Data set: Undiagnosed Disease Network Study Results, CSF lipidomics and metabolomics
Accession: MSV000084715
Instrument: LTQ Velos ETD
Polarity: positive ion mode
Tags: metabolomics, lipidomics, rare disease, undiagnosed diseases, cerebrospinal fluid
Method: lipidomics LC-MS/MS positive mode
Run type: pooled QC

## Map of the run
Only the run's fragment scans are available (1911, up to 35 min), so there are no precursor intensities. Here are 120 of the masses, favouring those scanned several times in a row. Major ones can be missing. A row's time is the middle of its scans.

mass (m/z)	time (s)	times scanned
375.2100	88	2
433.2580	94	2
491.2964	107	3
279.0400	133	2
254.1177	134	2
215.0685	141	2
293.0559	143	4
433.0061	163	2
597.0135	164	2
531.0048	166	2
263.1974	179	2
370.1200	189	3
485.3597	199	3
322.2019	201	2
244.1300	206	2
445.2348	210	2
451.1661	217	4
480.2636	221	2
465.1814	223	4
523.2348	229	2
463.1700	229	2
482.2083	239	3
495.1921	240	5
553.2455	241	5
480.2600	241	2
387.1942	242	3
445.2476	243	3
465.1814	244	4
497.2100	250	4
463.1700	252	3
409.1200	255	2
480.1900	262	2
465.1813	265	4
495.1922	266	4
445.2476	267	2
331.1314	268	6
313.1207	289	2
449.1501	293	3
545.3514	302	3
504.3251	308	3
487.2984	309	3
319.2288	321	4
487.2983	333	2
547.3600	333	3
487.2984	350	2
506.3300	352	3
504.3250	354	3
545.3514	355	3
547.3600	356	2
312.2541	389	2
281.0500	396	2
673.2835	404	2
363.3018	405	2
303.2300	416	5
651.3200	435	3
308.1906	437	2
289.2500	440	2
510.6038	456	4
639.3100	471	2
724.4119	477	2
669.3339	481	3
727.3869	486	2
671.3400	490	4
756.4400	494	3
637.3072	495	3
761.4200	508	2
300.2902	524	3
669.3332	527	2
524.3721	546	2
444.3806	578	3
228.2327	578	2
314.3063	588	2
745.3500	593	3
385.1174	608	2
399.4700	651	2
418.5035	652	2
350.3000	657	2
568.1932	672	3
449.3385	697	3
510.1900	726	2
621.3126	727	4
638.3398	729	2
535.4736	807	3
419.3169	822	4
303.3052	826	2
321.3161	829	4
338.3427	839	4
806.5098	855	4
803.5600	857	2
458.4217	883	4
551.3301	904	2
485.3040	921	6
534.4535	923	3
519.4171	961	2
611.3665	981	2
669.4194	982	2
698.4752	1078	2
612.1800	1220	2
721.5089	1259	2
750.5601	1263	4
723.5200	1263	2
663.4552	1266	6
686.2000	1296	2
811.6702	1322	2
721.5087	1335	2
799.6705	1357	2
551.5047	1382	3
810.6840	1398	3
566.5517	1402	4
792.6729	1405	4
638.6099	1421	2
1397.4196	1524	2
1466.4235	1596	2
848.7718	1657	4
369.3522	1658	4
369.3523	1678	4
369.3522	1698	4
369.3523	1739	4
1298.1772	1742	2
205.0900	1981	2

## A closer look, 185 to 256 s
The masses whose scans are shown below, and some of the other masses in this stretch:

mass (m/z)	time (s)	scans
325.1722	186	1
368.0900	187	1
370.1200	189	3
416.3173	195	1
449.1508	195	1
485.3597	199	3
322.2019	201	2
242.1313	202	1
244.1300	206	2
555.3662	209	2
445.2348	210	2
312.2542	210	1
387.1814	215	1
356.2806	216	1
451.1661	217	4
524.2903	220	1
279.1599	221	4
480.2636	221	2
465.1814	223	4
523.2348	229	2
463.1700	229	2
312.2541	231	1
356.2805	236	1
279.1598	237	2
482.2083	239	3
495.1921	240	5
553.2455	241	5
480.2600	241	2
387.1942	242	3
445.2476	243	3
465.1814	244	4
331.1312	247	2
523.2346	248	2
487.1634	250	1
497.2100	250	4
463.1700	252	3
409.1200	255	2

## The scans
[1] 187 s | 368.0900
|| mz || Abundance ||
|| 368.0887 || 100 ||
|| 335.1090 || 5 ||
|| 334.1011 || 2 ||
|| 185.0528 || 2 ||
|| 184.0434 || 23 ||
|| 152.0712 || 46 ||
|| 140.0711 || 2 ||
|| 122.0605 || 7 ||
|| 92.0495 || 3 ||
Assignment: [M+H]+, C16H15F2N3O3S, COc1ccnc(CSc2nc3cc(OC(F)F)ccc3[nH]2)c1OC, Pantoprazole sulfide [level 2].
Annotated peaks: 92.0495 = C6H6N+; 122.0605 = C7H8NO+; 152.0712 = C8H10NO2+ (*Cc1nccc(OC)c1OC); 184.0434 = C8H10NO2S+ (*SCc1nccc(OC)c1OC); 335.1090 = C16H15F2N3O3+•; 368.0887 = precursor

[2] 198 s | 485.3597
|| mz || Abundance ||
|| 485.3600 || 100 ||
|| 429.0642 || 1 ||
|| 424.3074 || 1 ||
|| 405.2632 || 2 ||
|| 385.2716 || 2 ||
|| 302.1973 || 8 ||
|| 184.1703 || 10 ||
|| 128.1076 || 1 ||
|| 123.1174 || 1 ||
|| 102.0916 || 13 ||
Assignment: Likely formula C26H48N2O6 ([M+H]+, ion C26H49N2O6+). Likely class: Piperidines.
Candidates for C26H48N2O6 [M+H]+, with the chance of each: CC1(C)CC(OC(=O)CCC(=O)OC2CC(C)(C)N(CCO)C(C)(C)C2)CC(C)(C)N1CCO: 0.49; CCON1C(C)(C)CC(OC(=O)CCC(=O)OC2CC(C)(C)N(OCC)C(C)(C)C2)CC1(C)C: 0.05; something else: 0.46
Annotated peaks: 102.0916 = C5H12NO+; 123.1174 = C9H15+; 128.1076 = C7H14NO+; 184.1703 = C11H22NO+; 302.1973 = C15H28NO5+ (C11H21NO lost); 385.2716 = C20H37N2O5+ (C6H12O lost); 424.3074 = C24H42NO5+ (C2H7NO lost); 485.3600 = precursor

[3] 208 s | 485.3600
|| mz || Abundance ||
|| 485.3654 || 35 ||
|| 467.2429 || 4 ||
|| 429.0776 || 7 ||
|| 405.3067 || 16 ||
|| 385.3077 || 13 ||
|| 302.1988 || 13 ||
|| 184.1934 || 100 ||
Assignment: Ion formula probably C26H49N2O6+. This scan alone may not settle the call.
Annotated peaks: 385.3077 = C21H41N2O4+ (C5H8O2 lost); 485.3654 = precursor

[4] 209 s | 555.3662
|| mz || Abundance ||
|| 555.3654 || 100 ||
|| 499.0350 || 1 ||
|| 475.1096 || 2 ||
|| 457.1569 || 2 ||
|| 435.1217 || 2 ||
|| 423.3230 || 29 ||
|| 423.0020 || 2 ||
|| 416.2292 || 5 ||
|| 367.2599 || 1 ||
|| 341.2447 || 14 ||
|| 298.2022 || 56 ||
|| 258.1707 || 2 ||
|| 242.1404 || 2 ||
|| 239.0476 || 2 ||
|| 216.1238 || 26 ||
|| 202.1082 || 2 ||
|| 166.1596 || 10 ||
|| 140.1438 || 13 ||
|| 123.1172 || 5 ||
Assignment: Likely formula C29H50N2O8 ([M+H]+, ion C29H51N2O8+). This scan alone may not settle the call.
Annotated peaks: 123.1172 = C9H15+; 140.1438 = C9H18N+; 166.1596 = C11H20N+; 216.1238 = C10H18NO4+; 298.2022 = C16H28NO4+; 341.2447 = C18H33N2O4+; 416.2292 = C20H34NO8+ (C9H17N lost); 423.3230 = C24H43N2O4+ (C5H8O4 lost); 555.3654 = precursor

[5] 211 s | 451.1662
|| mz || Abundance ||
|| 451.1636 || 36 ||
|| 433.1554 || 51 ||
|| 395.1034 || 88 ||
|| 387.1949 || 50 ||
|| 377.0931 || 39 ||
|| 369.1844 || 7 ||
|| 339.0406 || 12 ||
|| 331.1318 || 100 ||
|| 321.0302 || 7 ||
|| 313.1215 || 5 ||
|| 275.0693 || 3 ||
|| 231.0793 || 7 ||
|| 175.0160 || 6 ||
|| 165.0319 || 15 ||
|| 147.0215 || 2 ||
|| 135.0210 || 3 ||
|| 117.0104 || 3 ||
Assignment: Mass differences fit H2O to 433.1554, C4H8 to 395.1034. Candidate ion formulas, none certain: C19H33O8P2+, score 0.56. The first would be C19H32O8P2 as [M+H]+. Assuming C19H33O8P2+: assigned ions: 433.1554 C19H31O7P2+, 395.1034 C15H25O8P2+, 377.0931 C15H23O7P2+, 369.1844 C19H30O5P+, 339.0406 C11H17O8P2+, 321.0302 C11H15O7P2+, 313.1215 C15H22O5P+, 231.0793 C10H16O4P+, 175.0160 C6H8O4P+, 165.0319 C5H10O4P+.

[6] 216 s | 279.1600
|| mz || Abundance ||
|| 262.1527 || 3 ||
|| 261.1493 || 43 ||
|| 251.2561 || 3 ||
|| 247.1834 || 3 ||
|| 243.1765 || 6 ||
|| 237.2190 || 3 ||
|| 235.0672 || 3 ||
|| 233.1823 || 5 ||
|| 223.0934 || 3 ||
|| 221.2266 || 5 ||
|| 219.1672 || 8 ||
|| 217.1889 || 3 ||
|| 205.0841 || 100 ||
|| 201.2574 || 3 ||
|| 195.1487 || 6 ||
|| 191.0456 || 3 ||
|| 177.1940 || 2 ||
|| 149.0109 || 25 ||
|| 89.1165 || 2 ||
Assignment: Ion formula probably C16H23O4+.

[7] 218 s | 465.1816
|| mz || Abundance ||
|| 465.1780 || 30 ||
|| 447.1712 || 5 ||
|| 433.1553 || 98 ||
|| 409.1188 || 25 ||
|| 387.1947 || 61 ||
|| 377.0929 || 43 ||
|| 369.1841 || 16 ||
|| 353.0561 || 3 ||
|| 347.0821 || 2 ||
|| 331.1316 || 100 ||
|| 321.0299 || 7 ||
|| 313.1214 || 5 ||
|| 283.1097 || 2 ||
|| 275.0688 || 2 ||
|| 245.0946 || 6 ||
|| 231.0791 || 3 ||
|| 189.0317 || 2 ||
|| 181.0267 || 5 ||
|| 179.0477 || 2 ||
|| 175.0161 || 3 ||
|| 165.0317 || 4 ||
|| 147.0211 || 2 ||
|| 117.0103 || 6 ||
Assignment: Mass differences fit CH4O to 433.1553, C4H8 to 409.1188. Candidate ion formulas, none certain: C20H35O8P2+, score 0.66. The first would be C20H34O8P2 as [M+H]+. Assuming C20H35O8P2+: fragment formulas: 447.1712 C20H33O7P2+, 433.1553 C19H31O7P2+, 409.1188 C16H27O8P2+, 377.0929 C15H23O7P2+, 369.1841 C19H30O5P+, 321.0299 C11H15O7P2+, 313.1214 C15H22O5P+, 245.0946 C11H18O4P+, 181.0267 C5H10O5P+.

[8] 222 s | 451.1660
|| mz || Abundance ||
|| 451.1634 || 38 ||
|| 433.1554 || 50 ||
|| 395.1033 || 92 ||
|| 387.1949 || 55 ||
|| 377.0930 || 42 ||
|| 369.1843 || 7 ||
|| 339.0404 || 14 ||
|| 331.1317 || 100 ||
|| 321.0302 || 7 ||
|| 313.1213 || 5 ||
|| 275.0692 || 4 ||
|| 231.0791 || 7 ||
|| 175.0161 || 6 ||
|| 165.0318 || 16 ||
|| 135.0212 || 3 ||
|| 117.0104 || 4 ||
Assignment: Mass differences fit H2O to 433.1554, C4H8 to 395.1033. Candidate ion formulas, none certain: C19H33O8P2+, score 0.55; C24H29NaO5P+, score 0.08. The first would be C19H32O8P2 as [M+H]+. Assuming C19H33O8P2+: peaks explained: 433.1554 C19H31O7P2+, 395.1033 C15H25O8P2+, 377.0930 C15H23O7P2+, 369.1843 C19H30O5P+, 339.0404 C11H17O8P2+, 321.0302 C11H15O7P2+, 313.1213 C15H22O5P+, 231.0791 C10H16O4P+, 175.0161 C6H8O4P+, 165.0318 C5H10O4P+.

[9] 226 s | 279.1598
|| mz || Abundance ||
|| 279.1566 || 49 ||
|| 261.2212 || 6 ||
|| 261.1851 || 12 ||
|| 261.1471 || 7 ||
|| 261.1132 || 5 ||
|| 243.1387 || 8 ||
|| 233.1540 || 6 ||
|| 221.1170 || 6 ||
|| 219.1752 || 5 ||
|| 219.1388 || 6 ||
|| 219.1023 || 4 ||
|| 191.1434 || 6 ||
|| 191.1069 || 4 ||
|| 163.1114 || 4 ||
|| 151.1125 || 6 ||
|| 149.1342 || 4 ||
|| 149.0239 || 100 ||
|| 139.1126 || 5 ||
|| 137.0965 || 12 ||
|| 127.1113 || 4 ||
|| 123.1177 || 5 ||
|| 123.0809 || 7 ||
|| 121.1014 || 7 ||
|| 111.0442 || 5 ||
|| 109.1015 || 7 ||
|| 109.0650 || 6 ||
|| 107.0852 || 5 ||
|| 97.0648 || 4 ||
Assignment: Likely formula C16H22O4 ([M+H]+, ion C16H23O4+).
Candidates for C16H22O4 [M+H]+, with the chance of each: Dibutyl phthalate, CCCCOC(=O)c1ccccc1C(=O)OCCCC: 0.17; Octyl hydrogen phthalate, CCCCCCCCOC(=O)c1ccccc1C(=O)O: 0.09; MEHP, CCCCC(CC)COC(=O)c1ccccc1C(=O)O: 0.08; Diisobutyl phthalate, CC(C)COC(=O)c1ccccc1C(=O)OCC(C)C: 0.08; something else: 0.58
Annotated peaks: 97.0648 = C6H9O+ (C10H14O3 lost); 107.0852 = C8H11+ (C8H12O4 lost); 109.0650 = C7H9O+ (C9H14O3 lost); 109.1015 = C8H13+ (C8H10O4 lost); 111.0442 = C6H7O2+ (C10H16O2 lost); 121.1014 = C9H13+ (C7H10O4 lost); 123.0809 = C8H11O+ (C8H12O3 lost); 123.1177 = C9H15+ (C7H8O4 lost); 127.1113 = C8H15O+ (C8H8O3 lost); 137.0965 = C9H13O+ (C7H10O3 lost); 139.1126 = C9H15O+ (C7H8O3 lost); 149.0239 = C8H5O3+ (C8H18O lost); 151.1125 = C10H15O+ (C6H8O3 lost); 163.1114 = C11H15O+ (C5H8O3 lost); 191.1069 = C12H15O2+ (C4H8O2 lost); 191.1434 = C13H19O+ (C3H4O3 lost); 219.1023 = C13H15O3+ (C3H8O lost); 219.1388 = C14H19O2+ (C2H4O2 lost); 221.1170 = C13H17O3+ (C3H6O lost); 233.1540 = C15H21O2+ (CH2O2 lost); 243.1387 = C16H19O2+ (2 H2O lost)

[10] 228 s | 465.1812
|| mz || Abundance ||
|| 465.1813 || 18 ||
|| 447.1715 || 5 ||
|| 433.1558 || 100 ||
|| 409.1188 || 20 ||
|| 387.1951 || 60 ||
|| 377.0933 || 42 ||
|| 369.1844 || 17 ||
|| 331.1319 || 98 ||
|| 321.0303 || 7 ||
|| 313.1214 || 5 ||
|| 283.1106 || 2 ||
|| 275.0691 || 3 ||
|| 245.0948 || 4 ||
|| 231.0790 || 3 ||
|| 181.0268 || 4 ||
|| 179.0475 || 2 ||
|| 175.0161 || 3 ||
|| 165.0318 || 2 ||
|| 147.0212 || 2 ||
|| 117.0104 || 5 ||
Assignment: Mass differences fit CH4O to 433.1558, C4H8 to 409.1188. Candidate ion formulas, none certain: C20H35O8P2+, score 0.65. The first would be C20H34O8P2 as [M+H]+. Assuming C20H35O8P2+: assigned ions: 447.1715 C20H33O7P2+, 433.1558 C19H31O7P2+, 409.1188 C16H27O8P2+, 377.0933 C15H23O7P2+, 369.1844 C19H30O5P+, 321.0303 C11H15O7P2+, 313.1214 C15H22O5P+, 245.0948 C11H18O4P+, 181.0268 C5H10O5P+.

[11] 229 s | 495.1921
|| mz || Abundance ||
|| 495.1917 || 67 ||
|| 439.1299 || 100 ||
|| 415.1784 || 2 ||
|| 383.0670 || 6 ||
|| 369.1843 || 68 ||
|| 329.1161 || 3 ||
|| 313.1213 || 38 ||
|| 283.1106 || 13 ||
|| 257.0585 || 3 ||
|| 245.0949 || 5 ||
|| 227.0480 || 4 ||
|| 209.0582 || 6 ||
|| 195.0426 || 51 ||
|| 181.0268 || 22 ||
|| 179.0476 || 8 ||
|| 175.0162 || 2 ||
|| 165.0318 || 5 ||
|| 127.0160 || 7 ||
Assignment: Mass differences fit C4H8 to 439.1299. Candidate ion formulas, none certain: C21H37O9P2+, score 0.66. The first would be C21H36O9P2 as [M+H]+. Assuming C21H37O9P2+: peaks explained: 439.1299 C17H29O9P2+, 383.0670 C13H21O9P2+, 369.1843 C19H30O5P+, 313.1213 C15H22O5P+, 283.1106 C14H20O4P+, 245.0949 C11H18O4P+, 227.0480 C10H12O4P+, 209.0582 C7H14O5P+, 195.0426 C6H12O5P+, 181.0268 C5H10O5P+, 179.0476 C6H12O4P+, 165.0318 C5H10O4P+, 127.0160 C2H8O4P+.

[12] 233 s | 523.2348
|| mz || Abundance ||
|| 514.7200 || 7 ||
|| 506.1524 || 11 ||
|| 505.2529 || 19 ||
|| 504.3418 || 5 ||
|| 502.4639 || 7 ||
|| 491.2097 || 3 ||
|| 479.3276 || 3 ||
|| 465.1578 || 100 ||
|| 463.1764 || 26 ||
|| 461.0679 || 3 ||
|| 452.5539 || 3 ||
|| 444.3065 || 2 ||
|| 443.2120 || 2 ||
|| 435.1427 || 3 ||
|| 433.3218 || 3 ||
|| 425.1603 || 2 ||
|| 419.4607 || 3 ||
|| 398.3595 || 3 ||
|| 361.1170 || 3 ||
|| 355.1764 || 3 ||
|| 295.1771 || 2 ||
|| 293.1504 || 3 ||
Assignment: Candidate ion formulas, none certain: C30H35O8+, score 0.24.

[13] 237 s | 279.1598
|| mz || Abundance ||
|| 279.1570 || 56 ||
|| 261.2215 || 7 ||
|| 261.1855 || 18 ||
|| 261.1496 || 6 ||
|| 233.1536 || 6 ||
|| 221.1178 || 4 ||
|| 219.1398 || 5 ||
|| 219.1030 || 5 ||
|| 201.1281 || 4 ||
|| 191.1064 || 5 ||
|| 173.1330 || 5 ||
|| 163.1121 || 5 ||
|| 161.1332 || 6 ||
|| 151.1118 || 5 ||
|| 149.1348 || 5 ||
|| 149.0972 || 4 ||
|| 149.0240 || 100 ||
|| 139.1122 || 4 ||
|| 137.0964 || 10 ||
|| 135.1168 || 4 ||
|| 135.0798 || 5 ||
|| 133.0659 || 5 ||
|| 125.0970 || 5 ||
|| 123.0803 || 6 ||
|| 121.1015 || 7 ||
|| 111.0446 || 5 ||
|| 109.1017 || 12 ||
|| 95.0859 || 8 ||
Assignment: Likely formula C16H22O4 ([M+H]+, ion C16H23O4+). Likely class: Benzene and substituted derivatives.
Candidates for C16H22O4 [M+H]+, with the chance of each: Dibutyl phthalate, CCCCOC(=O)c1ccccc1C(=O)OCCCC: 0.15; Octyl hydrogen phthalate, CCCCCCCCOC(=O)c1ccccc1C(=O)O: 0.06; something else: 0.79
Annotated peaks: 95.0859 = C7H11+ (C9H12O4 lost); 109.1017 = C8H13+ (C8H10O4 lost); 111.0446 = C6H7O2+ (C10H16O2 lost); 121.1015 = C9H13+ (C7H10O4 lost); 123.0803 = C8H11O+ (C8H12O3 lost); 125.0970 = C8H13O+ (C8H10O3 lost); 133.0659 = C9H9O+ (C7H14O3 lost); 135.1168 = C10H15+ (C6H8O4 lost); 137.0964 = C9H13O+ (C7H10O3 lost); 139.1122 = C9H15O+ (C7H8O3 lost); 149.0240 = C8H5O3+ (C8H18O lost); 149.0972 = C10H13O+ (C6H10O3 lost); 151.1118 = C10H15O+ (C6H8O3 lost); 161.1332 = C12H17+ (C4H6O4 lost); 163.1121 = C11H15O+ (C5H8O3 lost); 173.1330 = C13H17+ (C3H6O4 lost); 191.1064 = C12H15O2+ (C4H8O2 lost); 201.1281 = C14H17O+ (C2H6O3 lost); 219.1030 = C13H15O3+ (C3H8O lost); 221.1178 = C13H17O3+ (C3H6O lost); 233.1536 = C15H21O2+ (CH2O2 lost); 261.1496 = C16H21O3+ (H2O lost); 279.1570 = precursor

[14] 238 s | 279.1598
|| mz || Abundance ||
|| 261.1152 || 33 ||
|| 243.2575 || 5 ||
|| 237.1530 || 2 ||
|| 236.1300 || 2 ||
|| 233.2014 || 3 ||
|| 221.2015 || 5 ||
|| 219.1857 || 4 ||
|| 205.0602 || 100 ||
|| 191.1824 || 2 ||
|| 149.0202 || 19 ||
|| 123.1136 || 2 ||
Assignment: Ion formula C16H23O4+; adduct and structure open. This scan alone may not settle the call. Some main peaks are unassigned, so the spectrum may be mixed.

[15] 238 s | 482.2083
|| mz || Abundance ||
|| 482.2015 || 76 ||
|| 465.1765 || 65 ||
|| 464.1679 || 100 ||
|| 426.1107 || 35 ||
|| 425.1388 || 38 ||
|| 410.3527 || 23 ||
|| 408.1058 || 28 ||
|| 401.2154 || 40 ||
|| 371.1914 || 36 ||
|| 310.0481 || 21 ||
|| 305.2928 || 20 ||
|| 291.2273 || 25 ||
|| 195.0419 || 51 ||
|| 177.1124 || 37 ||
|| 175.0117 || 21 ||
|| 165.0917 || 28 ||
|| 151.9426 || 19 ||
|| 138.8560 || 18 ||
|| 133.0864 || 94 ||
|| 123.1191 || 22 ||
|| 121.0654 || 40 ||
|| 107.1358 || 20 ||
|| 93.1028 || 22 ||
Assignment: Low-mass fragments fit 133.0864 C6H13O3+, 121.0654 C8H9O+.

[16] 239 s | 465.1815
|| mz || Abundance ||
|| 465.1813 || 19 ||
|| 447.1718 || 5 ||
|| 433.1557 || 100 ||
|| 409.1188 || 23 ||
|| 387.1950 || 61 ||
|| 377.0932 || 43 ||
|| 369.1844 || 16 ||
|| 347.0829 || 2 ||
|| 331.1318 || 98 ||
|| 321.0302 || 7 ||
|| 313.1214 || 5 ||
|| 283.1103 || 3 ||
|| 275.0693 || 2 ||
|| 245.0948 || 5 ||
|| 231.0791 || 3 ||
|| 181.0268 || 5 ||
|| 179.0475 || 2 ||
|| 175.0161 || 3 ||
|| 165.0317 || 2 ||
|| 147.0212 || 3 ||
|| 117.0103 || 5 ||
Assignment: Mass differences fit CH4O to 433.1557, C4H8 to 409.1188. Candidate ion formulas, none certain: C20H35O8P2+, score 0.65. The first would be C20H34O8P2 as [M+H]+. Assuming C20H35O8P2+: peaks explained: 447.1718 C20H33O7P2+, 433.1557 C19H31O7P2+, 409.1188 C16H27O8P2+, 377.0932 C15H23O7P2+, 369.1844 C19H30O5P+, 321.0302 C11H15O7P2+, 313.1214 C15H22O5P+, 245.0948 C11H18O4P+, 181.0268 C5H10O5P+.

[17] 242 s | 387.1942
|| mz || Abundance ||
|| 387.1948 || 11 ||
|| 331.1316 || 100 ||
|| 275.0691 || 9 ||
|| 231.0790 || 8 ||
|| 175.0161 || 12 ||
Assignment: Mass differences fit C4H8 to 331.1316. Candidate ion formulas, none certain: C19H32O6P+, score 0.57; C24H28NaO3+, score 0.09. The first would be C19H31O6P as [M+H]+. Assuming C19H32O6P+: peaks explained: 331.1316 C15H24O6P+, 275.0691 C11H16O6P+, 231.0790 C10H16O4P+, 175.0161 C6H8O4P+.

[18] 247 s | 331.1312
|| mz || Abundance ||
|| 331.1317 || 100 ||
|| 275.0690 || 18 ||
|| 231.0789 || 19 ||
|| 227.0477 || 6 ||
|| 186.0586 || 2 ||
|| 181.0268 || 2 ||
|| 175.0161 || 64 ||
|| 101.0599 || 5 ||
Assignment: Ion formula probably C15H24O6P+.
Candidates for C15H23O6P [M+H]+, with the chance of each: CCCCOP(=O)(OCC1(CO)COC1)Oc1ccccc1 (in silico): 0.15; something else: 0.85
Annotated peaks: 101.0599 = C5H9O2+; 175.0161 = C6H8O4P+ (C9H16O2 lost); 227.0477 = C10H12O4P+ (C5H12O2 lost); 231.0789 = C10H16O4P+ (C5H8O2 lost); 275.0690 = C11H16O6P+ (C4H8 lost); 331.1317 = precursor

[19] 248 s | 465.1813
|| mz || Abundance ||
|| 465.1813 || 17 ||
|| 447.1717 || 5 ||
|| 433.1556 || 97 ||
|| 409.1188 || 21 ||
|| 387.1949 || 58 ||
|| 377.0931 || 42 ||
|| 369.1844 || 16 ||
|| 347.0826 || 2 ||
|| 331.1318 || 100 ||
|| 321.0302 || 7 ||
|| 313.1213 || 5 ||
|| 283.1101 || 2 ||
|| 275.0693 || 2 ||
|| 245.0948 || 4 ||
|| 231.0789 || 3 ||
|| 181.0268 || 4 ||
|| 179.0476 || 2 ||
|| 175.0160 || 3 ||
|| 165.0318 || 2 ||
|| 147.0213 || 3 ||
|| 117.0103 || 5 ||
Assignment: Mass differences fit CH4O to 433.1556, C4H8 to 409.1188. Candidate ion formulas, none certain: C20H35O8P2+, score 0.65. The first would be C20H34O8P2 as [M+H]+. Assuming C20H35O8P2+: assigned ions: 447.1717 C20H33O7P2+, 433.1556 C19H31O7P2+, 409.1188 C16H27O8P2+, 377.0931 C15H23O7P2+, 369.1844 C19H30O5P+, 321.0302 C11H15O7P2+, 313.1213 C15H22O5P+, 245.0948 C11H18O4P+, 181.0268 C5H10O5P+.

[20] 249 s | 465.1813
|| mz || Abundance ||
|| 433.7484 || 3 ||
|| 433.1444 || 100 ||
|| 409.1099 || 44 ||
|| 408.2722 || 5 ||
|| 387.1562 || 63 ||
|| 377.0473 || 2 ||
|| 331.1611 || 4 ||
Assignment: Candidate ion formulas, none certain: C21H29N4O6S+, score 0.13.

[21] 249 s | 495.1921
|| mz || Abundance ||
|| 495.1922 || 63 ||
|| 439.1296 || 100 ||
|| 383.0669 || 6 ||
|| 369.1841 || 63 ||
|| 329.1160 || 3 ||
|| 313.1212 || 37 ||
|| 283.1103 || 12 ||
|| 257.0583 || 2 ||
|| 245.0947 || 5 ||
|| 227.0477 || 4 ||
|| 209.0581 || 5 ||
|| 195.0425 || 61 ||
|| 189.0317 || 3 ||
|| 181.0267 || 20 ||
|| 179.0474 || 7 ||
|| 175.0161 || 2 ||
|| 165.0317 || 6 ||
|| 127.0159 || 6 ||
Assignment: Mass differences fit C4H8 to 439.1296. Candidate ion formulas, none certain: C21H37O9P2+, score 0.82. The first would be C21H36O9P2 as [M+H]+. Assuming C21H37O9P2+: assigned ions: 439.1296 C17H29O9P2+, 383.0669 C13H21O9P2+, 369.1841 C19H30O5P+, 313.1212 C15H22O5P+, 283.1103 C14H20O4P+, 245.0947 C11H18O4P+, 209.0581 C7H14O5P+, 195.0425 C6H12O5P+, 181.0267 C5H10O5P+, 179.0474 C6H12O4P+, 165.0317 C5H10O4P+, 127.0159 C2H8O4P+.

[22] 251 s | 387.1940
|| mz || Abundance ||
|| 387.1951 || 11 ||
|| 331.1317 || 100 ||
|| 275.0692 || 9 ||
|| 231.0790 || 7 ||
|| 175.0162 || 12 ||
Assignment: Mass differences fit C4H8 to 331.1317. Candidate ion formulas, none certain: C19H32O6P+, score 0.57; C24H28NaO3+, score 0.09. Assuming C19H32O6P+: fragments: 331.1317 C15H24O6P+, 275.0692 C11H16O6P+, 231.0790 C10H16O4P+, 175.0162 C6H8O4P+.

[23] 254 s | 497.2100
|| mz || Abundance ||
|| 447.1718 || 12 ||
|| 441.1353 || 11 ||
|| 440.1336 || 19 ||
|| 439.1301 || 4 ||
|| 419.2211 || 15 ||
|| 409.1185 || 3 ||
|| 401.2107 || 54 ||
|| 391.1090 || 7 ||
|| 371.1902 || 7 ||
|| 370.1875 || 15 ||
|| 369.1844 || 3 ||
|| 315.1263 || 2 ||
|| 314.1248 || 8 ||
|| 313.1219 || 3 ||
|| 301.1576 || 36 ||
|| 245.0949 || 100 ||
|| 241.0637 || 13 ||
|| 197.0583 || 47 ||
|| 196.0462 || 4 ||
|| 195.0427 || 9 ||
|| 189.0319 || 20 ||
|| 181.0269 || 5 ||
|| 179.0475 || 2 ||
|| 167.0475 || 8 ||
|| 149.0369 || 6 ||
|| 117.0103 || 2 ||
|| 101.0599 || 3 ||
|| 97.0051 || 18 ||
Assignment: Ion formula probably C21H39O9P2+.
Annotated peaks: 97.0051 = CH6O3P+; 149.0369 = C5H10O3P+; 167.0475 = C5H12O4P+; 181.0269 = C5H10O5P+; 189.0319 = C7H10O4P+; 195.0427 = C6H12O5P+; 197.0583 = C6H14O5P+; 241.0637 = C11H14O4P+; 245.0949 = C11H18O4P+; 301.1576 = C15H26O4P+ (C6H13O5P lost); 401.2107 = C20H34O6P+ (CH5O3P lost); 447.1718 = C20H33O7P2+

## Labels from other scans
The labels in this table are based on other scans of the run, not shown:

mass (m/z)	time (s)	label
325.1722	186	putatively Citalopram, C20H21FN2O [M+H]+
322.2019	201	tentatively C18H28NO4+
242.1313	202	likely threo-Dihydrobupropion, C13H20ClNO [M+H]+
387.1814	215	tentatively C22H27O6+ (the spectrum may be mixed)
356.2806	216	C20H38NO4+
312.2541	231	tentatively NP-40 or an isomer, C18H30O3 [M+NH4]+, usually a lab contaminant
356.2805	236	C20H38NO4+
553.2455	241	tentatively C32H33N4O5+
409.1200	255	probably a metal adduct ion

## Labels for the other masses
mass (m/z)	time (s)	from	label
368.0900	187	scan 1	putatively Pantoprazole sulfide, C16H15F2N3O3S [M+H]+
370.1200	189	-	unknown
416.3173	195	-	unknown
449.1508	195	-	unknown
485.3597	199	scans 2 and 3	probably C26H48N2O6 [M+H]+
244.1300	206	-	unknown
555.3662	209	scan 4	probably C29H50N2O8 [M+H]+
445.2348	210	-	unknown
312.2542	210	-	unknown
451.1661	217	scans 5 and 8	unknown
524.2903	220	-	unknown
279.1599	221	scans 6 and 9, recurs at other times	probably C16H22O4 [M+H]+ (perhaps background, or a peak's tail)
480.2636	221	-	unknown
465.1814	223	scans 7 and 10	unknown
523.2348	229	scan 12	unknown
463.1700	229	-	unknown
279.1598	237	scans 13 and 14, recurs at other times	probably C16H22O4 [M+H]+ (perhaps background, or a peak's tail)
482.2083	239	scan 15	unknown
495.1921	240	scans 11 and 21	unknown
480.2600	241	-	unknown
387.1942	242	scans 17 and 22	unknown
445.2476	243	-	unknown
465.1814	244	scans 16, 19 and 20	unknown
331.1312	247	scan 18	tentatively C15H24O6P+
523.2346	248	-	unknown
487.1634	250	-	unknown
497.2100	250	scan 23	tentatively C21H39O9P2+
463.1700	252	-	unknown